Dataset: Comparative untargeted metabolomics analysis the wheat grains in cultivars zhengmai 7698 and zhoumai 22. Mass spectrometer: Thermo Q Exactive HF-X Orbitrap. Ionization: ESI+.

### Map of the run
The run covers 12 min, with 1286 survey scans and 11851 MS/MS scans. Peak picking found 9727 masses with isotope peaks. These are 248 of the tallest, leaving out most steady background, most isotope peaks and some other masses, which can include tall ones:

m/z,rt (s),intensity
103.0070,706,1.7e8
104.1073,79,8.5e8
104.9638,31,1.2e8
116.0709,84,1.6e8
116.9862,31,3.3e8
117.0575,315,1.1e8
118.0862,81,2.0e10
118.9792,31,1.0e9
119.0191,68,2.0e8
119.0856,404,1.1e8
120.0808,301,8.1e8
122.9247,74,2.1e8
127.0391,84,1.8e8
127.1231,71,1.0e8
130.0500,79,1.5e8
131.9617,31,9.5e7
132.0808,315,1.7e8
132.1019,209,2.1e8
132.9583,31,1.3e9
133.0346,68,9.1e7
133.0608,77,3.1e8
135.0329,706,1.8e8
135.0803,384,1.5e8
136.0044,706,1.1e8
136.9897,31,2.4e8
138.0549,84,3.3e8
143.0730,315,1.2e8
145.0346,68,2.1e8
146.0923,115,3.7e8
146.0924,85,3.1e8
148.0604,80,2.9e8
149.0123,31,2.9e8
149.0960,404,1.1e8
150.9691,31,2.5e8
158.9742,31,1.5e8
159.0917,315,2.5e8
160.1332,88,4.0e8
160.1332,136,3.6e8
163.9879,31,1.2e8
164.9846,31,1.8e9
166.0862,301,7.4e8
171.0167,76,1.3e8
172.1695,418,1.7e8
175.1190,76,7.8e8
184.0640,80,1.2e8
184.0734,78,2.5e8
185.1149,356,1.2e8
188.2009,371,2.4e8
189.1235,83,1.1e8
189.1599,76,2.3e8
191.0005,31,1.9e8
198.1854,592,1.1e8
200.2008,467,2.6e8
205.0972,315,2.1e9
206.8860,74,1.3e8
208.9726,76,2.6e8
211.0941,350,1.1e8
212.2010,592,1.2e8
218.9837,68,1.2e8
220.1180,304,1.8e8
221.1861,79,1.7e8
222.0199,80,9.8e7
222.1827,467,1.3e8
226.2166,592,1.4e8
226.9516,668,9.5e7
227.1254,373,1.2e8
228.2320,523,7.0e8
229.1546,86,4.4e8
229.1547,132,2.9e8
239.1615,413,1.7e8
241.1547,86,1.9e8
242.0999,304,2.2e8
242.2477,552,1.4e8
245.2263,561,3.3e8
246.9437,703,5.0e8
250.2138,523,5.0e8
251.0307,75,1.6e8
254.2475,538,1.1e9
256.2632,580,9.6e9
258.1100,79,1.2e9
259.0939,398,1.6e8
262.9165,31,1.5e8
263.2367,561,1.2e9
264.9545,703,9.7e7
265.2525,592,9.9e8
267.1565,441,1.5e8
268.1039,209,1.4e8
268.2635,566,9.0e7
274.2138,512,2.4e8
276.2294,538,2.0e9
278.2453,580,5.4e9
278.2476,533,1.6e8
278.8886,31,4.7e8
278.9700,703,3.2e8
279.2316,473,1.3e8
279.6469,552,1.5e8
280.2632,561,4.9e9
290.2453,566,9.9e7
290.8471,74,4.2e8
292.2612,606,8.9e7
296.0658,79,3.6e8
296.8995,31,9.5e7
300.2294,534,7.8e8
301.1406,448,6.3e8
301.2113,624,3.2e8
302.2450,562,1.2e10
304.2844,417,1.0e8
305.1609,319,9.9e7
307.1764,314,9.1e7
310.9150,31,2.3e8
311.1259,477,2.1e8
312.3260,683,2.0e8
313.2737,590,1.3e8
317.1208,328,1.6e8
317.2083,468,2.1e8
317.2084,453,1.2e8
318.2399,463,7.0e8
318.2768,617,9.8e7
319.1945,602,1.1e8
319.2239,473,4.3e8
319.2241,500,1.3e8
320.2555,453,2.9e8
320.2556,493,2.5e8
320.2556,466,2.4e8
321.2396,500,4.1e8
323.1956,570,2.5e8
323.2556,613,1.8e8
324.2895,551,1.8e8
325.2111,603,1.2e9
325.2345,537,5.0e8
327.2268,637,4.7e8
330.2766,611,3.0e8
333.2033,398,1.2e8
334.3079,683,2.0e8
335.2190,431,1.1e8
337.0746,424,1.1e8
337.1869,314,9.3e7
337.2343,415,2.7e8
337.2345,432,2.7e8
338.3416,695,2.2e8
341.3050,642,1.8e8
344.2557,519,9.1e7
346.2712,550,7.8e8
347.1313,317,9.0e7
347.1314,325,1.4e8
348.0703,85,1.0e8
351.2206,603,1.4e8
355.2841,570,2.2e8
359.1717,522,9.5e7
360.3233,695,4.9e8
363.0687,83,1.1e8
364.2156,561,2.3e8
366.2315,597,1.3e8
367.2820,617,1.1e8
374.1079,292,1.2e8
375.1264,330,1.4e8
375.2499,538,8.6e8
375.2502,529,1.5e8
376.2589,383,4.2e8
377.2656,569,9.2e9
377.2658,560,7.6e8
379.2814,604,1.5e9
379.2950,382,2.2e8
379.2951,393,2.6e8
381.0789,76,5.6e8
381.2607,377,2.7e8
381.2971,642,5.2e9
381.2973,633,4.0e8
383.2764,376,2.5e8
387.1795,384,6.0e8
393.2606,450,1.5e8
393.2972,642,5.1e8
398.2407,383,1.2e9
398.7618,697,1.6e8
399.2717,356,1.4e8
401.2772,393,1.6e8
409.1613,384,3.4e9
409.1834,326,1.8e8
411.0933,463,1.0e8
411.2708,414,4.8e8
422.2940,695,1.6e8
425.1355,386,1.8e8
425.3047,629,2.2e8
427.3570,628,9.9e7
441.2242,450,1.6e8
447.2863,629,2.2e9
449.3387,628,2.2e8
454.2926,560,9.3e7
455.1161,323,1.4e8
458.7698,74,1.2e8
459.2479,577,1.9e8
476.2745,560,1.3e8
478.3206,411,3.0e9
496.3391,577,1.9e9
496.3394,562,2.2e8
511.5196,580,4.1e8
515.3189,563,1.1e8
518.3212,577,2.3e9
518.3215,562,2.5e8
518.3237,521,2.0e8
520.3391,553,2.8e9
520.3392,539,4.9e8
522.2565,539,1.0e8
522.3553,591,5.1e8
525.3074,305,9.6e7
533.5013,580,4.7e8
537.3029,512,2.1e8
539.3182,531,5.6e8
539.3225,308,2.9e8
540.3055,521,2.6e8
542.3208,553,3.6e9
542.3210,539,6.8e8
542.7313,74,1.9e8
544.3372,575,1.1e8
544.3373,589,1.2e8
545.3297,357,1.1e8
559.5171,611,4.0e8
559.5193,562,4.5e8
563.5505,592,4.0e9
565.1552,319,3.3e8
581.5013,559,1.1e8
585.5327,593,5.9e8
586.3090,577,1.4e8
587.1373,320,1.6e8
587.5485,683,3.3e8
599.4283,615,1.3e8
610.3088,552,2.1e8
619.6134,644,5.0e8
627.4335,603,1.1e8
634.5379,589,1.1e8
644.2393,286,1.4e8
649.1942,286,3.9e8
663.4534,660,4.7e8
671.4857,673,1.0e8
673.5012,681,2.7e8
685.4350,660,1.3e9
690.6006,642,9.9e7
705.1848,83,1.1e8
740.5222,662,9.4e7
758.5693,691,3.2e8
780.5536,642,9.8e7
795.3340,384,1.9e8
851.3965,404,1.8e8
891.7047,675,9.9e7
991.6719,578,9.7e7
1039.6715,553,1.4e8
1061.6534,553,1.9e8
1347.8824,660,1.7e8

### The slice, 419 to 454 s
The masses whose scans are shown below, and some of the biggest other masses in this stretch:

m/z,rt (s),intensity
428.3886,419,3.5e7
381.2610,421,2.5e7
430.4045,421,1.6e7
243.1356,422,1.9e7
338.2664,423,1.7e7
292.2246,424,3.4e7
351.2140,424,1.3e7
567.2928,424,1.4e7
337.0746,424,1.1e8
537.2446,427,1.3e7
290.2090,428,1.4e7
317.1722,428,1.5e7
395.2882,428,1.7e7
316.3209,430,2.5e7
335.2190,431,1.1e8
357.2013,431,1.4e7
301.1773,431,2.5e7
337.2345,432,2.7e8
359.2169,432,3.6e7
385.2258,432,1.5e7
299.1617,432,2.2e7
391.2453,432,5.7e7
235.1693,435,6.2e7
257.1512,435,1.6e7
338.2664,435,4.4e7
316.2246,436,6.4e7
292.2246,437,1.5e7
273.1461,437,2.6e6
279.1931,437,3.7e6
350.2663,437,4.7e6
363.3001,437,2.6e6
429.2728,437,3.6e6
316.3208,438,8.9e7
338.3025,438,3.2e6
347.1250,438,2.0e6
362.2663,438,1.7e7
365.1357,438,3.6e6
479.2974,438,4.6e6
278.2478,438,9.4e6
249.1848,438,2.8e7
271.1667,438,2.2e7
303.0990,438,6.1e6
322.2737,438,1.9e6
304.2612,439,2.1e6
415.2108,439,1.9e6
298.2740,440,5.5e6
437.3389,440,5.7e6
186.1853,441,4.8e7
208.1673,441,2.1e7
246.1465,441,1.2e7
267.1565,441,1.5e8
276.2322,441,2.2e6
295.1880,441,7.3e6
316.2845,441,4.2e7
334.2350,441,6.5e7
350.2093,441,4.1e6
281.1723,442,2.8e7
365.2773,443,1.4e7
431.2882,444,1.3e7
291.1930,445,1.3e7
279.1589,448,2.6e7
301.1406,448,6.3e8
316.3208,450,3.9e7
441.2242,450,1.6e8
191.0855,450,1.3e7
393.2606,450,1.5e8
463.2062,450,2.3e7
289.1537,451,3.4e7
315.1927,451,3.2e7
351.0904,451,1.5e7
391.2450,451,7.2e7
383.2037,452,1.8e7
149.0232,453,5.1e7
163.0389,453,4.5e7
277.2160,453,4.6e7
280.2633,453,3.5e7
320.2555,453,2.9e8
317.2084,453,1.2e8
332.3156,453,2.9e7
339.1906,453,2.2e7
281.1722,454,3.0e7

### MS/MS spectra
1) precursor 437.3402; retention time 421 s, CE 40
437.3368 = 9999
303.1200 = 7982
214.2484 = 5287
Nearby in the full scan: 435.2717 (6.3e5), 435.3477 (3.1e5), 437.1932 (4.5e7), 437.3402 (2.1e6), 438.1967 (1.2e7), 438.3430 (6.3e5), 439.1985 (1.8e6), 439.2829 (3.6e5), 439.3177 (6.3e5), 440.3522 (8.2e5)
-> Tentative composition C28H46NaO2+. This ion alone may not settle the call. The spectrum may be mixed.

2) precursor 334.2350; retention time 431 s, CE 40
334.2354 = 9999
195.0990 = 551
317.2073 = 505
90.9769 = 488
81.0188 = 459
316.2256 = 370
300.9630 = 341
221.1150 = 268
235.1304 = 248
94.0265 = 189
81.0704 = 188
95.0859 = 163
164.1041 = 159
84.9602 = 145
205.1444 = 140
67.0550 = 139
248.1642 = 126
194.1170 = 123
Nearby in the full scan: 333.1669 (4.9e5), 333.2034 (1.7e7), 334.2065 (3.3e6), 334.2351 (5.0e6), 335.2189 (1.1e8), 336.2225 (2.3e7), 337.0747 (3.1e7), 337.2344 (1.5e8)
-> Ion C18H33NNaO3+, likely [M+Na]+ of C18H33NO3; structure open. Estimated probability 0.83.
Peak formulas, by exact mass: 334.2354 C18H33NNaO3+ (precursor); 316.2256 C18H31NNaO2+ (loss of H2O); 235.1304 C12H20NaO3+ (loss of C6H13N); 221.1150 C11H18NaO3+ (loss of C7H15N); 195.0990 C9H16NaO3+ (loss of C9H17N); 164.1041 C8H15NNaO+ (loss of C10H18O2); 95.0859 C7H11+; 94.0265 C3H5NNaO+; 81.0704 C6H9+; 67.0550 C5H7+

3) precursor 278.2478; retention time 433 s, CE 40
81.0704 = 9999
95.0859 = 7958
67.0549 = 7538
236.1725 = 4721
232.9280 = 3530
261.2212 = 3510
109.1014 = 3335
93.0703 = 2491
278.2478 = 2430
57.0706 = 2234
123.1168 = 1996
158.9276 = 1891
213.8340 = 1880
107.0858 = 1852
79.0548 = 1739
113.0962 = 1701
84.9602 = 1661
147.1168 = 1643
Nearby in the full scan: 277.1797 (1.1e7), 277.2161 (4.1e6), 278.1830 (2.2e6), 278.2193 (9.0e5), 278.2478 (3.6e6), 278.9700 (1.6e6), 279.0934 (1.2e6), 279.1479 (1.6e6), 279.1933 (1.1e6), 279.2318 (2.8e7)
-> Composition C18H32NO+; not identified further. Estimated probability 0.98.
Peak formulas, by exact mass: 278.2478 C18H32NO+ (precursor); 261.2212 C18H29O+ (loss of NH3); 147.1168 C11H15+ (loss of C7H17NO); 123.1168 C9H15+ (loss of C9H17NO); 113.0962 C7H13O+ (loss of C11H19N); 109.1014 C8H13+ (loss of C10H19NO); 107.0858 C8H11+ (loss of C10H21NO); 95.0859 C7H11+ (loss of C11H21NO); 93.0703 C7H9+ (loss of C11H23NO); 81.0704 C6H9+ (loss of C12H23NO); 79.0548 C6H7+ (loss of C12H25NO); 67.0549 C5H7+; 57.0706 C4H9+

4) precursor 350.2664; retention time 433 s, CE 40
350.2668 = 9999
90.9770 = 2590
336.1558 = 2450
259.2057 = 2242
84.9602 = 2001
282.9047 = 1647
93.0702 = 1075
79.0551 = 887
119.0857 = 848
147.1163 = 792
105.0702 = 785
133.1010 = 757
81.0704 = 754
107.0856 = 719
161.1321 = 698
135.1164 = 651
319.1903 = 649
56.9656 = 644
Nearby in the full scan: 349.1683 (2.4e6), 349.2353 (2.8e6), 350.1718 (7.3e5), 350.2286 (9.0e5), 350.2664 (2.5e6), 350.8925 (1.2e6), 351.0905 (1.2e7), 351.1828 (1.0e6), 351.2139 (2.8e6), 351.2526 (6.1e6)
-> Tentative composition C19H37NNaO3+. This ion alone may not settle the call. Estimated probability 0.88. The spectrum may be mixed.
Peak formulas, by exact mass: 350.2668 C19H37NNaO3+ (precursor); 259.2057 C18H27O+; 161.1321 C12H17+; 147.1163 C11H15+; 135.1164 C10H15+; 133.1010 C10H13+; 119.0857 C9H11+; 107.0856 C8H11+; 105.0702 C8H9+; 93.0702 C7H9+; 81.0704 C6H9+; 79.0551 C6H7+

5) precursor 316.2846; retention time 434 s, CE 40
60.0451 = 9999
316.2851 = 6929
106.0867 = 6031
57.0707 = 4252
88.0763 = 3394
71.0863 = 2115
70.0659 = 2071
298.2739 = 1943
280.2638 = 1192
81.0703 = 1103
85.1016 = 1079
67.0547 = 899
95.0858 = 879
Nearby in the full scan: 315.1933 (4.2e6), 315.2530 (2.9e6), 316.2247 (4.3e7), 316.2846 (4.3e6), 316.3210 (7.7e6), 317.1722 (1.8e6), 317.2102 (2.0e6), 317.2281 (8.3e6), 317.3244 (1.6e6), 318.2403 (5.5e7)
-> Ion C18H38NO3+, likely [M+H]+ of C18H37NO3; structure open. Estimated probability 0.84. The spectrum may be mixed.
Peak formulas, by exact mass: 316.2851 C18H38NO3+ (precursor); 298.2739 C18H36NO2+ (loss of H2O); 280.2638 C18H34NO+ (loss of 2 H2O); 106.0867 C4H12NO2+; 95.0858 C7H11+; 88.0763 C4H10NO+; 85.1016 C6H13+; 81.0703 C6H9+; 71.0863 C5H11+; 70.0659 C4H8N+; 67.0547 C5H7+; 60.0451 C2H6NO+; 57.0707 C4H9+
Structure candidates for C18H37NO3 [M+H]+, most likely first: 2-(hydroxymethyl)-5-tridecylpyrrolidine-3,4-diol, CCCCCCCCCCCCCC1NC(CO)C(O)C1O 0.10; something else 0.90

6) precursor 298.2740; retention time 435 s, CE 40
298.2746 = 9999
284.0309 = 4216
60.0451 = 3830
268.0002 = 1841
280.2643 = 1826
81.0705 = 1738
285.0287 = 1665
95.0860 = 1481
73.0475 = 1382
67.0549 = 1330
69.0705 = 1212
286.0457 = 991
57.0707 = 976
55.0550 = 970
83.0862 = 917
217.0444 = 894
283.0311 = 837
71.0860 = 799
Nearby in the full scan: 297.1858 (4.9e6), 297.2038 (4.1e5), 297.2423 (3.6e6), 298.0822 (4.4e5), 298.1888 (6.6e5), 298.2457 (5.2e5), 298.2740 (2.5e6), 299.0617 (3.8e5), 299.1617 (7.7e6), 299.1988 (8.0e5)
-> Composition C18H36NO2+; not identified further. Estimated probability 0.99.
Peak formulas, by exact mass: 298.2746 C18H36NO2+ (precursor); 280.2643 C18H34NO+ (loss of H2O); 95.0860 C7H11+; 83.0862 C6H11+; 81.0705 C6H9+; 71.0860 C5H11+; 69.0705 C5H9+; 67.0549 C5H7+; 60.0451 C2H6NO+; 57.0707 C4H9+; 55.0550 C4H7+

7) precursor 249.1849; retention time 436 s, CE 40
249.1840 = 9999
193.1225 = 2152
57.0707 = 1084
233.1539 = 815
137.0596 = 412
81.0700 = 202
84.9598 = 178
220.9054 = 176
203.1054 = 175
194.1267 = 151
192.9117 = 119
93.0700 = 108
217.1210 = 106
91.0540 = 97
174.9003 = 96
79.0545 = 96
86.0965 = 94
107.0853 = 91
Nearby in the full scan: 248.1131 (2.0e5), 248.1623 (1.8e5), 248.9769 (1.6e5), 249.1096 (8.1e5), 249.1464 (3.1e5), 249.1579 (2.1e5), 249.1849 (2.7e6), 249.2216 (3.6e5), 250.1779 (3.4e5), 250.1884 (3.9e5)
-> Mass differences fit C4H8 to 193.1225. Candidate ion formulas, none certain: C16H25O2+, score 0.78. Under C16H25O2+: peaks explained: 233.1539 C15H21O2+, 193.1225 C12H17O2+, 137.0596 C8H9O2+, 107.0853 C8H11+, 93.0700 C7H9+, 91.0540 C7H7+, 81.0700 C6H9+, 79.0545 C6H7+, 57.0707 C4H9+. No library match.

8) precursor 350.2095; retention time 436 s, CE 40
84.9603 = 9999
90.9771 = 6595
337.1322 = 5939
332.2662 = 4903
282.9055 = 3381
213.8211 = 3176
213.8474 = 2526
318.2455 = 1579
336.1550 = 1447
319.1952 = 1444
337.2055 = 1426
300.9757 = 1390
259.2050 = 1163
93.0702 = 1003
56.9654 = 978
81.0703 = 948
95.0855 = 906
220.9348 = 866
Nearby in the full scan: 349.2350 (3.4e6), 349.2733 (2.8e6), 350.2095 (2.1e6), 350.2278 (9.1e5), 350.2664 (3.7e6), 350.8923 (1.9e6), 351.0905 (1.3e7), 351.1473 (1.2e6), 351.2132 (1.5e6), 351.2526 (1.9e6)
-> Appears at about the same time as scan 2, and together they fit one molecule, C18H33NO3, as [M+Na]+ there and [M+K]+ here. Going by this scan only: Fragments with one fitting formula: 95.0855 C7H11+, 93.0702 C7H9+, 81.0703 C6H9+. No formula scored well. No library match. The spectrum may be mixed.

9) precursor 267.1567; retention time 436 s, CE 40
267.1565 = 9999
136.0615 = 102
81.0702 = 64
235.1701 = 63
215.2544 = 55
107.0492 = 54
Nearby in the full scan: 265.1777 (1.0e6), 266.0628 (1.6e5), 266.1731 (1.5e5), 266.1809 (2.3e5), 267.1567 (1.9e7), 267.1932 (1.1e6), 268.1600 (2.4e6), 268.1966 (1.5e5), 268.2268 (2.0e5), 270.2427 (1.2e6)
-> Tentative composition C13H24NaO4+. This ion alone may not settle the call.

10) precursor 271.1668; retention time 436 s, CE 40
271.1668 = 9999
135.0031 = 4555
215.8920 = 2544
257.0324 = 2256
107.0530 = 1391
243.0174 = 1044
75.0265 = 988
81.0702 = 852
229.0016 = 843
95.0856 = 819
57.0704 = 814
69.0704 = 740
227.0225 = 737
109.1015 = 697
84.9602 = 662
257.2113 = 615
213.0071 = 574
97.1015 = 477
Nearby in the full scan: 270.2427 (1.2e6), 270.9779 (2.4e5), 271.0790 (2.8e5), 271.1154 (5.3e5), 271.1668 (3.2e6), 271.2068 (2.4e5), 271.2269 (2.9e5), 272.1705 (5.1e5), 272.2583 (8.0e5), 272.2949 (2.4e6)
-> Composition C16H24NaO2+; not identified further. This ion alone may not settle the call.

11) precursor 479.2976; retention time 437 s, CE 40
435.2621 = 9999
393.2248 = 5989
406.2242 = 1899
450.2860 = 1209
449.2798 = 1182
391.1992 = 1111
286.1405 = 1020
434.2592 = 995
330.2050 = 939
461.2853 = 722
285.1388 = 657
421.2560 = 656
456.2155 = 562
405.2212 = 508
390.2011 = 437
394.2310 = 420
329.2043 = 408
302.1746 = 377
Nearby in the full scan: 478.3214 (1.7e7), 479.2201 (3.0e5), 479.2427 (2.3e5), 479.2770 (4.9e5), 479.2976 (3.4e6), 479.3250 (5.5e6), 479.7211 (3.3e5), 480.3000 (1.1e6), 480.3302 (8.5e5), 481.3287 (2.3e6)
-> No formula scored well. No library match. The spectrum may be mixed.

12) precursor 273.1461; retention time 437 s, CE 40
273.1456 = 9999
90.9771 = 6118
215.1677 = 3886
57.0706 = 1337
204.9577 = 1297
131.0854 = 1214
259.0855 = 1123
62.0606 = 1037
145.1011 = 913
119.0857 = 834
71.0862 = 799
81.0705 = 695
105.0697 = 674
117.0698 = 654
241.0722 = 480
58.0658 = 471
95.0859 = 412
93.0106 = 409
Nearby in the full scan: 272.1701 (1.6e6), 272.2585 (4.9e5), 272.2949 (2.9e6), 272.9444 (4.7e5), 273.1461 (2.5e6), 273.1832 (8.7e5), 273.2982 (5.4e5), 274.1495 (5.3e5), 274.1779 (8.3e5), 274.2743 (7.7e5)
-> Tentative composition C15H22NaO3+. The call may need more than this one scan.

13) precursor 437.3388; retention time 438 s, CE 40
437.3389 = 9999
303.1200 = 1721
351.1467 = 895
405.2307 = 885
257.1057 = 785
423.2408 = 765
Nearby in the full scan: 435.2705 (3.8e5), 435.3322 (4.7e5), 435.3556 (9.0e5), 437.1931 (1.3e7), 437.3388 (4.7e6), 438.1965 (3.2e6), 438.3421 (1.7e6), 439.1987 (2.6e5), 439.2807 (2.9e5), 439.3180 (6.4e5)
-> Composition C28H46NaO2+; not identified further. This ion alone may not settle the call. The spectrum may be mixed.

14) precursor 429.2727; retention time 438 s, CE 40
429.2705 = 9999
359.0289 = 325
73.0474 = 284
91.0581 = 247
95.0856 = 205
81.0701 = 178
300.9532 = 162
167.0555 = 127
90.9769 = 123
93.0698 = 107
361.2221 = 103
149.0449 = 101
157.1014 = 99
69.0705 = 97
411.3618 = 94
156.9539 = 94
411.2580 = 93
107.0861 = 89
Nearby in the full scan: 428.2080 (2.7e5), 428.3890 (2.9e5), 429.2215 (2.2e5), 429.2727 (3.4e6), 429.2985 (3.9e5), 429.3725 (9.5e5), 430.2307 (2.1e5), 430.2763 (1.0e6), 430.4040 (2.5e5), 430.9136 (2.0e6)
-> Fragments with one fitting formula: 157.1014 C12H13+, 149.0449 C5H9O5+, 107.0861 C8H11+, 95.0856 C7H11+, 93.0698 C7H9+, 81.0701 C6H9+, 69.0705 C5H9+. No formula scored well. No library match.

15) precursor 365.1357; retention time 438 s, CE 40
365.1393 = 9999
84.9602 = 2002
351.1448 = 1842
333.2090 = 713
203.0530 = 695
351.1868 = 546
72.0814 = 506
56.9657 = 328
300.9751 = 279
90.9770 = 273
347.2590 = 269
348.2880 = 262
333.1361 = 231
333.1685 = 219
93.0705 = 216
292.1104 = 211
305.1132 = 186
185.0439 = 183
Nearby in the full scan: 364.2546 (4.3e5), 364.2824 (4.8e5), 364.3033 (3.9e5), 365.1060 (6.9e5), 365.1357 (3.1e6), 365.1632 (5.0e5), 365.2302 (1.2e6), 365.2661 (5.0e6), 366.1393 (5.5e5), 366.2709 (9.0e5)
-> Fragments with one fitting formula: 93.0705 C7H9+, 72.0814 C4H10N+. No formula scored well. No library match. The spectrum may be mixed.

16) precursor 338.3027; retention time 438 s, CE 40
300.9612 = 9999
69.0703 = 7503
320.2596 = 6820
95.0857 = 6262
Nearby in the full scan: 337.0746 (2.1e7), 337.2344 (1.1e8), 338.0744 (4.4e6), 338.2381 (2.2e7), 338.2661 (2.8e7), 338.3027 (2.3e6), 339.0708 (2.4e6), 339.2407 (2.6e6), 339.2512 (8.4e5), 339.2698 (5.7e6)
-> Composition C19H41NNaO2+; not identified further. This ion alone may not settle the call. The spectrum may be mixed.

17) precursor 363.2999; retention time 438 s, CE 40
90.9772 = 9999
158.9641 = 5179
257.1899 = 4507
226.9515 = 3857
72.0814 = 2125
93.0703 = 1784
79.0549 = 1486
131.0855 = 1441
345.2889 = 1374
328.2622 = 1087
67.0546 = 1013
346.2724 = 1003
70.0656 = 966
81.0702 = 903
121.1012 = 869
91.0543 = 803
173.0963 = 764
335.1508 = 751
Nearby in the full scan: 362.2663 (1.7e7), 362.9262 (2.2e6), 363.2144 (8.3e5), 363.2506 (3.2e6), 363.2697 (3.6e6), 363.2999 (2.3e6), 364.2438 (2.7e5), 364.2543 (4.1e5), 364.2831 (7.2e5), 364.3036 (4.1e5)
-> Tentative composition C22H39N2O2+. This ion alone may not settle the call. The spectrum may be mixed.

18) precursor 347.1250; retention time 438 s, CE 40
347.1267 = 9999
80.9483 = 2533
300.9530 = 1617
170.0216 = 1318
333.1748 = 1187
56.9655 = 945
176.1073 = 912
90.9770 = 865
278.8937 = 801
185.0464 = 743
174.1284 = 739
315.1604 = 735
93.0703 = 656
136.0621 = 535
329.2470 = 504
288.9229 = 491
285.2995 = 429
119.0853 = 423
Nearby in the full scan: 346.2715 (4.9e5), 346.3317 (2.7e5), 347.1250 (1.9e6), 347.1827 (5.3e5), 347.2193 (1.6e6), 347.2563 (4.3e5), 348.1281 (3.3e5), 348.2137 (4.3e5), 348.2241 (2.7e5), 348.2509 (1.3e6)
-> Fragments with one fitting formula: 174.1284 C12H16N+, 136.0621 C5H6N5+, 119.0853 C9H11+, 93.0703 C7H9+. Possible markers: 136.0621 (protonated adenine). No formula scored well. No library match. The spectrum may be mixed.

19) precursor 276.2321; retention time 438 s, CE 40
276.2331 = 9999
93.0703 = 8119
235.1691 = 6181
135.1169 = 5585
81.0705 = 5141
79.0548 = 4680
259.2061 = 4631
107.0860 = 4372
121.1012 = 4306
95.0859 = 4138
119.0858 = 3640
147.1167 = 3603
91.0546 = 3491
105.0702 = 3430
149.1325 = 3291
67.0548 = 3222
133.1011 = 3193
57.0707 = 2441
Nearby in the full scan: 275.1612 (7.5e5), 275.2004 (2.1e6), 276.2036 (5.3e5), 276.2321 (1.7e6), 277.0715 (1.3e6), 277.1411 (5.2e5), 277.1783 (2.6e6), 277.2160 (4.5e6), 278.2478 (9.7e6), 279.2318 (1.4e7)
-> Composition C18H30NO+; not identified further. Estimated probability 0.97.
Peak formulas, by exact mass: 276.2331 C18H30NO+ (precursor); 259.2061 C18H27O+ (loss of NH3); 149.1325 C11H17+ (loss of C7H13NO); 147.1167 C11H15+ (loss of C7H15NO); 135.1169 C10H15+ (loss of C8H15NO); 133.1011 C10H13+ (loss of C8H17NO); 121.1012 C9H13+ (loss of C9H17NO); 119.0858 C9H11+ (loss of C9H19NO); 107.0860 C8H11+ (loss of C10H19NO); 105.0702 C8H9+ (loss of C10H21NO); 95.0859 C7H11+ (loss of C11H19NO); 93.0703 C7H9+ (loss of C11H21NO); 91.0546 C7H7+ (loss of C11H23NO); 81.0705 C6H9+ (loss of C12H21NO); 79.0548 C6H7+ (loss of C12H23NO); 67.0548 C5H7+; 57.0707 C4H9+

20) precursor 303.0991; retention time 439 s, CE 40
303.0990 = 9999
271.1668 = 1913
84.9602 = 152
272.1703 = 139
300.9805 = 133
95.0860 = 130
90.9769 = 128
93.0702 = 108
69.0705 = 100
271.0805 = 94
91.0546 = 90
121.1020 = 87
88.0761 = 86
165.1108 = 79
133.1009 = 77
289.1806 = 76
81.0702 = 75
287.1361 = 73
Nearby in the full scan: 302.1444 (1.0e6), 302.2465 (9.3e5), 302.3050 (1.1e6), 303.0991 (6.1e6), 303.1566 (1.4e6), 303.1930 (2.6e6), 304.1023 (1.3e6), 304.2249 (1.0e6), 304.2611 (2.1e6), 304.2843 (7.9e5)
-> Fragments with one fitting formula: 95.0860 C7H11+, 93.0702 C7H9+, 69.0705 C5H9+. No formula scored well. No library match.

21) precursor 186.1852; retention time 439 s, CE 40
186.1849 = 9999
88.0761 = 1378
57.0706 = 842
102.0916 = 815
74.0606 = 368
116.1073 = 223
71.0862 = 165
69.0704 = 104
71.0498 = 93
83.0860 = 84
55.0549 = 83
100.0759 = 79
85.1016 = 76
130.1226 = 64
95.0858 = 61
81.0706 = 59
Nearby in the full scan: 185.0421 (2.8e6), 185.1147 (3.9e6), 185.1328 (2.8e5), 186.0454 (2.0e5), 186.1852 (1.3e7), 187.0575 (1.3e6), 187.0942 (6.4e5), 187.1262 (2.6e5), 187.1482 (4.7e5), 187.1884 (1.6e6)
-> [M+H]+ of C11H23NO; probably undecanamide, CCCCCCCCCCC(N)=O or a near isomer. Estimated probability 0.73. Class: Fatty Acyls.
Peak formulas, by exact mass: 186.1849 C11H24NO+ (precursor); 130.1226 C7H16NO+ (loss of C4H8); 116.1073 C6H14NO+ (loss of C5H10); 102.0916 C5H12NO+ (loss of C6H12); 100.0759 C5H10NO+ (loss of C6H14); 95.0858 C7H11+; 88.0761 C4H10NO+ (loss of C7H14); 85.1016 C6H13+ (loss of C5H11NO); 83.0860 C6H11+ (loss of C5H13NO); 81.0706 C6H9+; 74.0606 C3H8NO+ (loss of C8H16); 71.0862 C5H11+ (loss of C6H13NO); 71.0498 C4H7O+ (loss of C7H17N); 69.0704 C5H9+ (loss of C6H15NO); 57.0706 C4H9+ (loss of C7H15NO); 55.0549 C4H7+ (loss of C7H17NO)

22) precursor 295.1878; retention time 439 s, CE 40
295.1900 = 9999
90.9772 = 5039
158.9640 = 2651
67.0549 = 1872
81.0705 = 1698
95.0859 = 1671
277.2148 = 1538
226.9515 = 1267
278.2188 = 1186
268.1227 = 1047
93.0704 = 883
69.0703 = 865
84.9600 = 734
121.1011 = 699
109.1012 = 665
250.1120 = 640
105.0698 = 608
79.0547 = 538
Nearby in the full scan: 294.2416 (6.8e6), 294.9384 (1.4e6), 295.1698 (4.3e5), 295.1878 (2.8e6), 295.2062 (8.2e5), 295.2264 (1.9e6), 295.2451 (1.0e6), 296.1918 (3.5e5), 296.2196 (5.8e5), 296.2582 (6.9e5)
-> Tentative composition C15H28NaO4+. This ion alone may not settle the call. The spectrum may be mixed.

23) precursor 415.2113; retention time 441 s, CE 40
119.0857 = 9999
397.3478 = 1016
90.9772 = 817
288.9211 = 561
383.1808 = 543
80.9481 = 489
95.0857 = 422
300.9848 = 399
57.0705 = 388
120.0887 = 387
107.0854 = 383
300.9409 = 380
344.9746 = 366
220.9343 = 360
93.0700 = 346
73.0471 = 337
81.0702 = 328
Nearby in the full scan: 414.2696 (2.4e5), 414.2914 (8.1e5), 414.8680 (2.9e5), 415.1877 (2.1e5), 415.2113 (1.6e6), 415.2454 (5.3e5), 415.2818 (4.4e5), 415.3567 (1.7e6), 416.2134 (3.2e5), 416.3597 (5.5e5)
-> Composition C24H31O6+; not identified further. Estimated probability 0.96.
Peak formulas, by exact mass: 119.0857 C9H11+; 95.0857 C7H11+

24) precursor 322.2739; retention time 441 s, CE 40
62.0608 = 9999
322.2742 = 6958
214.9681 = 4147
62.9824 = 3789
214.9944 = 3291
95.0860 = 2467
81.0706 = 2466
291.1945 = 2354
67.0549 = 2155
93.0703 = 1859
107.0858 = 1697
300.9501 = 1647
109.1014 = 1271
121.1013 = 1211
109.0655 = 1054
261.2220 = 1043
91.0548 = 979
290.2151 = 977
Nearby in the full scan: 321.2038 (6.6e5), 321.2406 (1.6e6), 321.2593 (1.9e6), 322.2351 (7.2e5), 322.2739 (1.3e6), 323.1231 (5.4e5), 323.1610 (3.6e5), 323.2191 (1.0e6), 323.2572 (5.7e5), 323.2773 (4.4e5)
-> Lipid: NAE 18:3 (C20H35NO2, [M+H]+).
Peak formulas, by exact mass: 322.2742 C20H36NO2+ (precursor); 261.2220 C18H29O+ (loss of C2H7NO); 121.1013 C9H13+; 109.1014 C8H13+; 109.0655 C7H9O+; 107.0858 C8H11+; 95.0860 C7H11+; 93.0703 C7H9+; 91.0548 C7H7+; 81.0706 C6H9+; 67.0549 C5H7+; 62.0608 C2H8NO+

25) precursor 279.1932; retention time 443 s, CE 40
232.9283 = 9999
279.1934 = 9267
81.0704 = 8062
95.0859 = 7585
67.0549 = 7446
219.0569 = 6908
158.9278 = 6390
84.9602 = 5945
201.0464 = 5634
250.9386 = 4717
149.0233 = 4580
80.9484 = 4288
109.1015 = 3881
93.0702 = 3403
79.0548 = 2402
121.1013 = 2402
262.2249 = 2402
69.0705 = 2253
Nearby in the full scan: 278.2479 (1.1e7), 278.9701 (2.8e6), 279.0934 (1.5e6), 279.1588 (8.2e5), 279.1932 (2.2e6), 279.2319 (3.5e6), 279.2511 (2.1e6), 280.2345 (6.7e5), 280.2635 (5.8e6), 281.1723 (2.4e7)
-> Fragments with one fitting formula: 109.1015 C8H13+, 95.0859 C7H11+, 81.0704 C6H9+, 79.0548 C6H7+, 69.0705 C5H9+, 67.0549 C5H7+. No formula scored well. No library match. The spectrum may be mixed.

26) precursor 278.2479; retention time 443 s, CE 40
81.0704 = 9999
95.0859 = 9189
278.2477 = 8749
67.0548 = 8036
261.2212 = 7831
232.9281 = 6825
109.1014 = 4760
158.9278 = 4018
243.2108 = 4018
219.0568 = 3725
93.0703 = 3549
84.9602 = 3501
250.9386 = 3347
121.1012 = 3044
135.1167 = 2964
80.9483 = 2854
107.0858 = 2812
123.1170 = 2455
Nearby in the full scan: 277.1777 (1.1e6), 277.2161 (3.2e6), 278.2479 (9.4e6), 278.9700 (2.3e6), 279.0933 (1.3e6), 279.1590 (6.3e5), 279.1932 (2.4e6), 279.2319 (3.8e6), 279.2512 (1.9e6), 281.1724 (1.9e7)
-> Composition C18H32NO+; not identified further. Estimated probability 0.96.
Peak formulas, by exact mass: 278.2477 C18H32NO+ (precursor); 261.2212 C18H29O+ (loss of NH3); 243.2108 C18H27+ (loss of H2O + NH3); 135.1167 C10H15+ (loss of C8H17NO); 123.1170 C9H15+ (loss of C9H17NO); 121.1012 C9H13+ (loss of C9H19NO); 109.1014 C8H13+ (loss of C10H19NO); 107.0858 C8H11+ (loss of C10H21NO); 95.0859 C7H11+ (loss of C11H21NO); 93.0703 C7H9+ (loss of C11H23NO); 81.0704 C6H9+ (loss of C12H23NO); 67.0548 C5H7+

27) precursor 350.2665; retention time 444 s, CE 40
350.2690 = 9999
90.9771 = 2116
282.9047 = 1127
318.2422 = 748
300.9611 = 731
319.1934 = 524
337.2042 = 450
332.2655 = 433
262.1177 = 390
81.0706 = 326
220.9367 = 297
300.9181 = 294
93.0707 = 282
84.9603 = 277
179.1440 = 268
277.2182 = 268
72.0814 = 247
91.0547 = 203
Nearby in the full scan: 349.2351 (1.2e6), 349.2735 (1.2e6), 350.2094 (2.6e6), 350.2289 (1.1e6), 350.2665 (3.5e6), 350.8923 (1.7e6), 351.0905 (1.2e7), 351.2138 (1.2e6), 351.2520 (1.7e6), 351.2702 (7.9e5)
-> Composition C19H37NNaO3+; not identified further. This ion alone may not settle the call. The spectrum may be mixed.

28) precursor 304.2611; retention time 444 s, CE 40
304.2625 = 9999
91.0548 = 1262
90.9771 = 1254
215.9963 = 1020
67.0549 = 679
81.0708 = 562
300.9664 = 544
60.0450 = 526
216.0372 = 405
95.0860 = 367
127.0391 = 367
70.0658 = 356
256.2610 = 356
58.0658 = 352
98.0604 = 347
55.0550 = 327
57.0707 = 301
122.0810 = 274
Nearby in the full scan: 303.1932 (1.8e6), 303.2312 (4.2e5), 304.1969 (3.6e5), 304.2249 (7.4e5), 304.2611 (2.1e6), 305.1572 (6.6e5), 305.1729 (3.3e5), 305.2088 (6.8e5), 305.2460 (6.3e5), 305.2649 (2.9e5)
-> Composition C18H35NNaO+; not identified further. Estimated probability 0.97. Class: Fatty Acyls. This ion alone may not settle the call.
Peak formulas, by exact mass: 304.2625 C18H35NNaO+ (precursor); 98.0604 C5H8NO+; 95.0860 C7H11+; 91.0548 C7H7+; 81.0708 C6H9+; 70.0658 C4H8N+; 67.0549 C5H7+; 60.0450 C2H6NO+; 58.0658 C3H8N+; 57.0707 C4H9+; 55.0550 C4H7+

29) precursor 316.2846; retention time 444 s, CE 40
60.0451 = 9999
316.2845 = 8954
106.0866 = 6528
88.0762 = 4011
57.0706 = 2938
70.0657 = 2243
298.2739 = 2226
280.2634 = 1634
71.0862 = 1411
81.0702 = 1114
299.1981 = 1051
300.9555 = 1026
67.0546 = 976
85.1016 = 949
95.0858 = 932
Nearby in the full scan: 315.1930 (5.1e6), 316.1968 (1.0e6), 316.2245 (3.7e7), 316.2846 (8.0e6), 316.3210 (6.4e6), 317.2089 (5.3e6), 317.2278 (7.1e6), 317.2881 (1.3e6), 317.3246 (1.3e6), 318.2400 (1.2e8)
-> Ion C18H38NO3+, likely [M+H]+ of C18H37NO3; structure open. Estimated probability 0.83. The spectrum may be mixed.
Peak formulas, by exact mass: 316.2845 C18H38NO3+ (precursor); 298.2739 C18H36NO2+ (loss of H2O); 280.2634 C18H34NO+ (loss of 2 H2O); 106.0866 C4H12NO2+; 95.0858 C7H11+; 88.0762 C4H10NO+; 85.1016 C6H13+; 81.0702 C6H9+; 71.0862 C5H11+; 70.0657 C4H8N+; 67.0546 C5H7+; 60.0451 C2H6NO+; 57.0706 C4H9+
Structure candidates for C18H37NO3 [M+H]+, most likely first: 2-(hydroxymethyl)-5-tridecylpyrrolidine-3,4-diol, CCCCCCCCCCCCCC1NC(CO)C(O)C1O 0.10; something else 0.90

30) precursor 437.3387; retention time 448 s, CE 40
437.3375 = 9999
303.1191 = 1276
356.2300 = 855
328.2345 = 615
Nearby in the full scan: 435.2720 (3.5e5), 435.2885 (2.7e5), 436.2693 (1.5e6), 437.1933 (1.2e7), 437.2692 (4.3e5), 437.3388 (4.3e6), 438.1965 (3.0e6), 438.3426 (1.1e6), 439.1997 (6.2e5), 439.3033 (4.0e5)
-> Composition C28H46NaO2+; not identified further. This ion alone may not settle the call. The spectrum may be mixed.

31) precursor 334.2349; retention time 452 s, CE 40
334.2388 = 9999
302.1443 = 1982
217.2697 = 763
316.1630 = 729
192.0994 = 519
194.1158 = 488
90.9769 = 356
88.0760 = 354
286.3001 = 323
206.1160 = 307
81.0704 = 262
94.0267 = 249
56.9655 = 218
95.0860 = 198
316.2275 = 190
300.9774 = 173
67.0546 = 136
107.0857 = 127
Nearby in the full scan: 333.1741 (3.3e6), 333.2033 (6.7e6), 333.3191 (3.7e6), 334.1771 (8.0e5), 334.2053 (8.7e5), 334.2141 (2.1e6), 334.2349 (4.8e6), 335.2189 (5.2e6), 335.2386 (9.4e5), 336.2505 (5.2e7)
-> Tentative composition C20H32NO3+. The spectrum may be mixed.

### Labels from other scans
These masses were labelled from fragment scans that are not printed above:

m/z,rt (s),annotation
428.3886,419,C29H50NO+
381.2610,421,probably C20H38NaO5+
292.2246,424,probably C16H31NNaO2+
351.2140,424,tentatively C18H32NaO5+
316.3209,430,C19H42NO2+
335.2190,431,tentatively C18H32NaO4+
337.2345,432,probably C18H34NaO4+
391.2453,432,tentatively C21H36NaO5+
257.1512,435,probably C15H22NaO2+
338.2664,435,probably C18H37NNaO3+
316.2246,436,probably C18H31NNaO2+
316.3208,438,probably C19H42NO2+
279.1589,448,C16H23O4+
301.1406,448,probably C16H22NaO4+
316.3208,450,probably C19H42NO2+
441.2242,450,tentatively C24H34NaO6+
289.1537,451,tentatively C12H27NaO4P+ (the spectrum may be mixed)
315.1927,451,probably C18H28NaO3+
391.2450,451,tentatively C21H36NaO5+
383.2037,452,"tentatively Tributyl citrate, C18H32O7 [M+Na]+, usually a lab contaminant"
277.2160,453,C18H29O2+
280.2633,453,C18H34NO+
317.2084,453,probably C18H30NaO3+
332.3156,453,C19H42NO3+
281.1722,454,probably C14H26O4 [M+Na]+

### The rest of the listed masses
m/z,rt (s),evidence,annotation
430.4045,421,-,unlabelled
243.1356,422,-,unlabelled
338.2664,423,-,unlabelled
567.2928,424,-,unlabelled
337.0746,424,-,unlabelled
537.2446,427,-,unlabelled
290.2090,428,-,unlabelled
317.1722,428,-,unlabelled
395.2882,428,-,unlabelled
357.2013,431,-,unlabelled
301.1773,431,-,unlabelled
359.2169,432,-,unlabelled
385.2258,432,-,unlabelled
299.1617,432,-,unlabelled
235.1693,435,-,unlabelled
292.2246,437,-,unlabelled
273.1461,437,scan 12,tentatively C15H22NaO3+
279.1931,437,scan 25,unlabelled
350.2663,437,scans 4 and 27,tentatively C19H37NNaO3+ (the spectrum may be mixed)
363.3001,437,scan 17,tentatively C22H39N2O2+ (the spectrum may be mixed)
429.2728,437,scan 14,unlabelled
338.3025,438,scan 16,probably C19H41NNaO2+ (the spectrum may be mixed)
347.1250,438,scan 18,unlabelled
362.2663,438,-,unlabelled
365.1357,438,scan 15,unlabelled
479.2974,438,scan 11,unlabelled
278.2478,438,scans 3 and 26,C18H32NO+
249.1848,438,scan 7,unlabelled
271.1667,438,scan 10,probably C16H24NaO2+
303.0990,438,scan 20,unlabelled
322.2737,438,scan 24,"NAE 18:3, C20H35NO2 [M+H]+"
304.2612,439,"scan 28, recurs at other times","probably C18H35NNaO+ (perhaps background, or a peak's tail)"
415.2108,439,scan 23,C24H31O6+
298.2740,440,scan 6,C18H36NO2+
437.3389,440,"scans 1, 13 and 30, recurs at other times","tentatively C28H46NaO2+ (the spectrum may be mixed) (perhaps background, or a peak's tail)"
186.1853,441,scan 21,"likely undecanamide or an isomer, C11H23NO [M+H]+"
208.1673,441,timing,probably [M+Na]+ of the molecule that gives 186.1853 (likely undecanamide or an isomer)
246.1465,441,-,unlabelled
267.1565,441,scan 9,tentatively C13H24NaO4+
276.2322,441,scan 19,C18H30NO+
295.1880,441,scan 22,tentatively C15H28NaO4+ (the spectrum may be mixed)
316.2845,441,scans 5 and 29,probably C18H37NO3 [M+H]+ (the spectrum may be mixed)
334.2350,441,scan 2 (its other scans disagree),probably C18H33NO3 [M+Na]+
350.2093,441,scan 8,unlabelled
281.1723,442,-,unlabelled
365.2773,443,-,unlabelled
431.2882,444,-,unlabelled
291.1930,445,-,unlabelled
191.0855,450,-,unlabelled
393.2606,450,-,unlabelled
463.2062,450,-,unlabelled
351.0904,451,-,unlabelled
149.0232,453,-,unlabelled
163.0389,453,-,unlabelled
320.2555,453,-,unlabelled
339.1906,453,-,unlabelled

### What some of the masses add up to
- At 441 s, 2 masses probably come from one molecule, likely undecanamide or an isomer (C11H23NO): 186.1853 [M+H]+ and 208.1673 [M+Na]+.